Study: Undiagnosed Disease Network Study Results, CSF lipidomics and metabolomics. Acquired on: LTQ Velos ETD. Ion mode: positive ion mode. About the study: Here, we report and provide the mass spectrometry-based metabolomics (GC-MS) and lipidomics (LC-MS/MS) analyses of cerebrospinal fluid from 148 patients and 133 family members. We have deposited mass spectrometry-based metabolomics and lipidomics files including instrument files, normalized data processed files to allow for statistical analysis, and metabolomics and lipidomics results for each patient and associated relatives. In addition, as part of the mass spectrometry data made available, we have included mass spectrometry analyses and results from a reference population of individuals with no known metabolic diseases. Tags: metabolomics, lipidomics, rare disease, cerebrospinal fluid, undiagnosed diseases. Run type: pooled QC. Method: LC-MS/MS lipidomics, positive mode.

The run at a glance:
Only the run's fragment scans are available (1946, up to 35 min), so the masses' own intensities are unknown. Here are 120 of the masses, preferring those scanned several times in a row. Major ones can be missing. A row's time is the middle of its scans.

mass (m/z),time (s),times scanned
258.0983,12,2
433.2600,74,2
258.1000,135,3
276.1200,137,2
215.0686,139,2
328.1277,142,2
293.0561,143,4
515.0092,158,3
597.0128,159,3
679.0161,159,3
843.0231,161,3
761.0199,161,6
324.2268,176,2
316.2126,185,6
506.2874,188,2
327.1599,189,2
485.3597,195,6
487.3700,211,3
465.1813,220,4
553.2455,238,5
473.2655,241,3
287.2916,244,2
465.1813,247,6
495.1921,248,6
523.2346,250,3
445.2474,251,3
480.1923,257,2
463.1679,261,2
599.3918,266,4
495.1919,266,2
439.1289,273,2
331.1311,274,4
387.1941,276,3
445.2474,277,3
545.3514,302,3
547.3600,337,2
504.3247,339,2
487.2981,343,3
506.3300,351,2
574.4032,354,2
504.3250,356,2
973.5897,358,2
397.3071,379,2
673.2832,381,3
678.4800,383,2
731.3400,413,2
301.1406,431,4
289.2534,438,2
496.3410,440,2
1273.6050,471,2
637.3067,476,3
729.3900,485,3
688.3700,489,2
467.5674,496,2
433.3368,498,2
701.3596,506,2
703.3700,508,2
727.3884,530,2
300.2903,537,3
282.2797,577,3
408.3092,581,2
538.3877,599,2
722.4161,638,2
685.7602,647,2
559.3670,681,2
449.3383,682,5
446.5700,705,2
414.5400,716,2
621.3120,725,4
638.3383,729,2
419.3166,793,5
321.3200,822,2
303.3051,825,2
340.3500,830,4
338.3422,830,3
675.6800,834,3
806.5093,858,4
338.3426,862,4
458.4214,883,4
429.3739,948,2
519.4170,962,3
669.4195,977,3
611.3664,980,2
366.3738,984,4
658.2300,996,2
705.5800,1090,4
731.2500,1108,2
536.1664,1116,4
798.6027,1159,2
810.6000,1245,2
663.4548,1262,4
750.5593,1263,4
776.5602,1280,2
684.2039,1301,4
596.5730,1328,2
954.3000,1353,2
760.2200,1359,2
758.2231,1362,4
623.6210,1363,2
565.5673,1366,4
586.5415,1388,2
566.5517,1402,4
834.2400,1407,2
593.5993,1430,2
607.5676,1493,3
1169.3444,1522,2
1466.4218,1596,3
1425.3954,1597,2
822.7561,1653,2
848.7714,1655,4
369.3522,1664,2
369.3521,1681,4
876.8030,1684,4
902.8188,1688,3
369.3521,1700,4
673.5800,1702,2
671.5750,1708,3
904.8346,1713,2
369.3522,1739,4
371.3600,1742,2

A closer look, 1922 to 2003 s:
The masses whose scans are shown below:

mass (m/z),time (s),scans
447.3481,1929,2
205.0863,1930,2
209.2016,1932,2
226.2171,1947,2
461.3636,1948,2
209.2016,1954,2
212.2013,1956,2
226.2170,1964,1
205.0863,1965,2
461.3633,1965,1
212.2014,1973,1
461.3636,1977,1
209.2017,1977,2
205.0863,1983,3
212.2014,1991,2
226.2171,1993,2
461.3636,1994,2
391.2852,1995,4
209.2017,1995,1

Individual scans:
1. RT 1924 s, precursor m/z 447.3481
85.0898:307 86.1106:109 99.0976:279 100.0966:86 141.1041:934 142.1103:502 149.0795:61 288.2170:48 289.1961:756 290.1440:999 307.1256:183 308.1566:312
Tentative composition C28H47O4+. This scan alone may not settle the call. Some main peaks are unassigned, so the spectrum may be mixed.

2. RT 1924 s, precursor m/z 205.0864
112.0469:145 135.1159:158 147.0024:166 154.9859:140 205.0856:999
Tentative composition C12H13O3+.

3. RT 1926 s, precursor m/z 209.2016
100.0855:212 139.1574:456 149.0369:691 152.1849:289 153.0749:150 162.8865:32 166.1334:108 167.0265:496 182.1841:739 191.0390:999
Tentative composition C13H25N2+. This scan alone may not settle the call. Some main peaks are unassigned, so the spectrum may be mixed.

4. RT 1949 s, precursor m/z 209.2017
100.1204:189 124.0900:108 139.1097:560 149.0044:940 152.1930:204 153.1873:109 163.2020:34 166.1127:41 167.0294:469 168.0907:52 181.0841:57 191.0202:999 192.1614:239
Tentative composition C13H25N2+. This scan alone may not settle the call. Some main peaks are unassigned, so the spectrum may be mixed.

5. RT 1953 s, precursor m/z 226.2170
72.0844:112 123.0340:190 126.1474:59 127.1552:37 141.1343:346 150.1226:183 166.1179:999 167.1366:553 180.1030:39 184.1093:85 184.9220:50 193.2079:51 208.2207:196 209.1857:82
Tentative composition C14H28NO+. This scan alone may not settle the call. Some main peaks are unassigned, so the spectrum may be mixed.

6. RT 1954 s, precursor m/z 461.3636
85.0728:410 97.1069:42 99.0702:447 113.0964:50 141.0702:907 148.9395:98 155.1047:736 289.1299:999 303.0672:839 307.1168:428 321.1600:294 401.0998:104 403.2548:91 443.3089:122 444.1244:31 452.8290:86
Tentative composition C29H49O4+. This scan alone may not settle the call. Some main peaks are unassigned, so the spectrum may be mixed.

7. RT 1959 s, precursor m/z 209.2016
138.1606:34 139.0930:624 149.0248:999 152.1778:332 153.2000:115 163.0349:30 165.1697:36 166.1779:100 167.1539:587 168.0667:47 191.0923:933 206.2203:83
Reads as siloxane background ion. This scan alone may not settle the call. Confidence 0.93.

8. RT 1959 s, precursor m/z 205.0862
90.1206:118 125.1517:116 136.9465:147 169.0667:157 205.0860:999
Tentative composition C12H13O3+. This scan alone may not settle the call.

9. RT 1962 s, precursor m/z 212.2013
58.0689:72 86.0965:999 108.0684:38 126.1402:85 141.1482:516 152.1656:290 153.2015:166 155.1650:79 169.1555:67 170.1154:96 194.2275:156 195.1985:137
Tentative composition C13H26NO+. Confidence 0.76.
Assigned peaks: 86.0965 C5H12N+

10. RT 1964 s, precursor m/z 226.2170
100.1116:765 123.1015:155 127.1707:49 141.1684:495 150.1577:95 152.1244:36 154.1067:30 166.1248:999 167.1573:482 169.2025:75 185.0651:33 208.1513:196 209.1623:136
Tentative composition C14H28NO+. This scan alone may not settle the call. Some main peaks are unassigned, so the spectrum may be mixed.

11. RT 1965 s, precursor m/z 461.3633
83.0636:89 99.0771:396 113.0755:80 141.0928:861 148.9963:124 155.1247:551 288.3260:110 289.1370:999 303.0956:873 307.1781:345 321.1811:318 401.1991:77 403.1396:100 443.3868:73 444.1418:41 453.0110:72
Tentative composition C29H49O4+. This scan alone may not settle the call. Some main peaks are unassigned, so the spectrum may be mixed.

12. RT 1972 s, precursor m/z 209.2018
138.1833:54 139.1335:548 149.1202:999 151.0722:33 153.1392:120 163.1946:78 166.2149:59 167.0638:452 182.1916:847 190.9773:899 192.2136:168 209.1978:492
Tentative composition C13H25N2+.

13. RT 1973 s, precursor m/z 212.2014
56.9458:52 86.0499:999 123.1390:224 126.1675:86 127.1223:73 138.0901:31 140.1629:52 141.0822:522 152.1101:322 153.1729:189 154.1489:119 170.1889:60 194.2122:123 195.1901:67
Tentative composition C13H26NO+. Some main peaks are unassigned, so the spectrum may be mixed.

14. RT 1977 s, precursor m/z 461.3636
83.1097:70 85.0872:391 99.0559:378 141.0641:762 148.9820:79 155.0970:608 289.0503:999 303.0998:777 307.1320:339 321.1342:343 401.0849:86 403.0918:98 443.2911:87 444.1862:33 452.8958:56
Tentative composition C29H49O4+. This scan alone may not settle the call. Some main peaks are unassigned, so the spectrum may be mixed.

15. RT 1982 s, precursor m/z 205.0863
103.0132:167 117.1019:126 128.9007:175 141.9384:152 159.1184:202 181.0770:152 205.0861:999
Tentative composition C12H13O3+. This scan alone may not settle the call.

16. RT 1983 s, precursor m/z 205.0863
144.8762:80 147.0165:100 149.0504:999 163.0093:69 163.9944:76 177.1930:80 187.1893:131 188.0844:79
Reads as siloxane background ion. This scan alone may not settle the call. Confidence 0.93.

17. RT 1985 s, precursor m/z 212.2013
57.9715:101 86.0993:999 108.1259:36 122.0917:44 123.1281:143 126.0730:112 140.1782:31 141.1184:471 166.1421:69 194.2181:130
Tentative composition C13H26NO+. Some main peaks are unassigned, so the spectrum may be mixed.

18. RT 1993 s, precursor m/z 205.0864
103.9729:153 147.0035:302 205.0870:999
Tentative composition C12H13O3+. This scan alone may not settle the call.

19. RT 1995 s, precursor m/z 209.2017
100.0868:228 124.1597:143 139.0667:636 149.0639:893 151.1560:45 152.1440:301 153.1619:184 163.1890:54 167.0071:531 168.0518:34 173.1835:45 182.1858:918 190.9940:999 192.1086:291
Tentative composition C13H25N2+. This scan alone may not settle the call. Some main peaks are unassigned, so the spectrum may be mixed.

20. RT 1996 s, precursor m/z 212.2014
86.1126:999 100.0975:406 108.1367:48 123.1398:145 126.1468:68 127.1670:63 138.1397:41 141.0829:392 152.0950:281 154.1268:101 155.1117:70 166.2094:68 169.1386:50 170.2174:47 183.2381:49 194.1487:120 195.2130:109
Tentative composition C13H26NO+. Some main peaks are unassigned, so the spectrum may be mixed.

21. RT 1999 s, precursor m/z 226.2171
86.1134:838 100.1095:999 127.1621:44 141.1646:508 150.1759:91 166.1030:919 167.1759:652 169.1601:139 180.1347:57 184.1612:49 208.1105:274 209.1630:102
Tentative composition C14H28NO+. This scan alone may not settle the call. Some main peaks are unassigned, so the spectrum may be mixed.

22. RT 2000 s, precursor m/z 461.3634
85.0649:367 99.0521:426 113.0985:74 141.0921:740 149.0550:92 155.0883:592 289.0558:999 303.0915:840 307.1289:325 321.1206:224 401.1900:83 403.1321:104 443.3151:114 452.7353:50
Tentative composition C29H49O4+. Some main peaks are unassigned, so the spectrum may be mixed.

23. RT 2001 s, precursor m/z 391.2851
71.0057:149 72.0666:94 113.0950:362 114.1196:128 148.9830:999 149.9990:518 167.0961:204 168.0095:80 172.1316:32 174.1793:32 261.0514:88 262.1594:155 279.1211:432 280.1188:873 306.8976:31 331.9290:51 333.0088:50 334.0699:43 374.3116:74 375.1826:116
Tentative composition C24H39O4+. This scan alone may not settle the call. Some main peaks are unassigned, so the spectrum may be mixed.

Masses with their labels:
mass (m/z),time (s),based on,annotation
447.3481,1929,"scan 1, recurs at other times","tentatively C28H47O4+ (the spectrum may be mixed) (perhaps background, or a peak's tail)"
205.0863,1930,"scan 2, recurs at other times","tentatively C12H13O3+ (perhaps background, or a peak's tail)"
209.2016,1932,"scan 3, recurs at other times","tentatively C13H25N2+ (the spectrum may be mixed) (perhaps background, or a peak's tail)"
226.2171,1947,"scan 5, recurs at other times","tentatively C14H28NO+ (the spectrum may be mixed) (perhaps background, or a peak's tail)"
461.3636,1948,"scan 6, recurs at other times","tentatively C29H49O4+ (the spectrum may be mixed) (perhaps background, or a peak's tail)"
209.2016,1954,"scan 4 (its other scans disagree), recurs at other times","tentatively C13H25N2+ (the spectrum may be mixed) (perhaps background, or a peak's tail)"
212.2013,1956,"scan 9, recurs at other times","tentatively C13H26NO+ (perhaps background, or a peak's tail)"
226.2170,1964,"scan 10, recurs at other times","tentatively C14H28NO+ (the spectrum may be mixed) (perhaps background, or a peak's tail)"
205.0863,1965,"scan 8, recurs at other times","tentatively C12H13O3+ (perhaps background, or a peak's tail)"
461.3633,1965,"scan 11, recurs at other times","tentatively C29H49O4+ (the spectrum may be mixed) (perhaps background, or a peak's tail)"
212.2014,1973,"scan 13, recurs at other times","tentatively C13H26NO+ (the spectrum may be mixed) (perhaps background, or a peak's tail)"
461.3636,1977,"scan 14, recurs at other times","tentatively C29H49O4+ (the spectrum may be mixed) (perhaps background, or a peak's tail)"
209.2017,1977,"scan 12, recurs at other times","tentatively C13H25N2+ (perhaps background, or a peak's tail)"
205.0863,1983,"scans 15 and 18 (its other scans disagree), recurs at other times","tentatively C12H13O3+ (perhaps background, or a peak's tail)"
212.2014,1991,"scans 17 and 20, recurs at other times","tentatively C13H26NO+ (the spectrum may be mixed) (perhaps background, or a peak's tail)"
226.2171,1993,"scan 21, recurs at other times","tentatively C14H28NO+ (the spectrum may be mixed) (perhaps background, or a peak's tail)"
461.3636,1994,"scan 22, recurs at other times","tentatively C29H49O4+ (the spectrum may be mixed) (perhaps background, or a peak's tail)"
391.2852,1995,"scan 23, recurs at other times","tentatively C24H39O4+ (the spectrum may be mixed) (perhaps background, or a peak's tail)"
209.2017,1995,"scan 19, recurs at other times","tentatively C13H25N2+ (the spectrum may be mixed) (perhaps background, or a peak's tail)"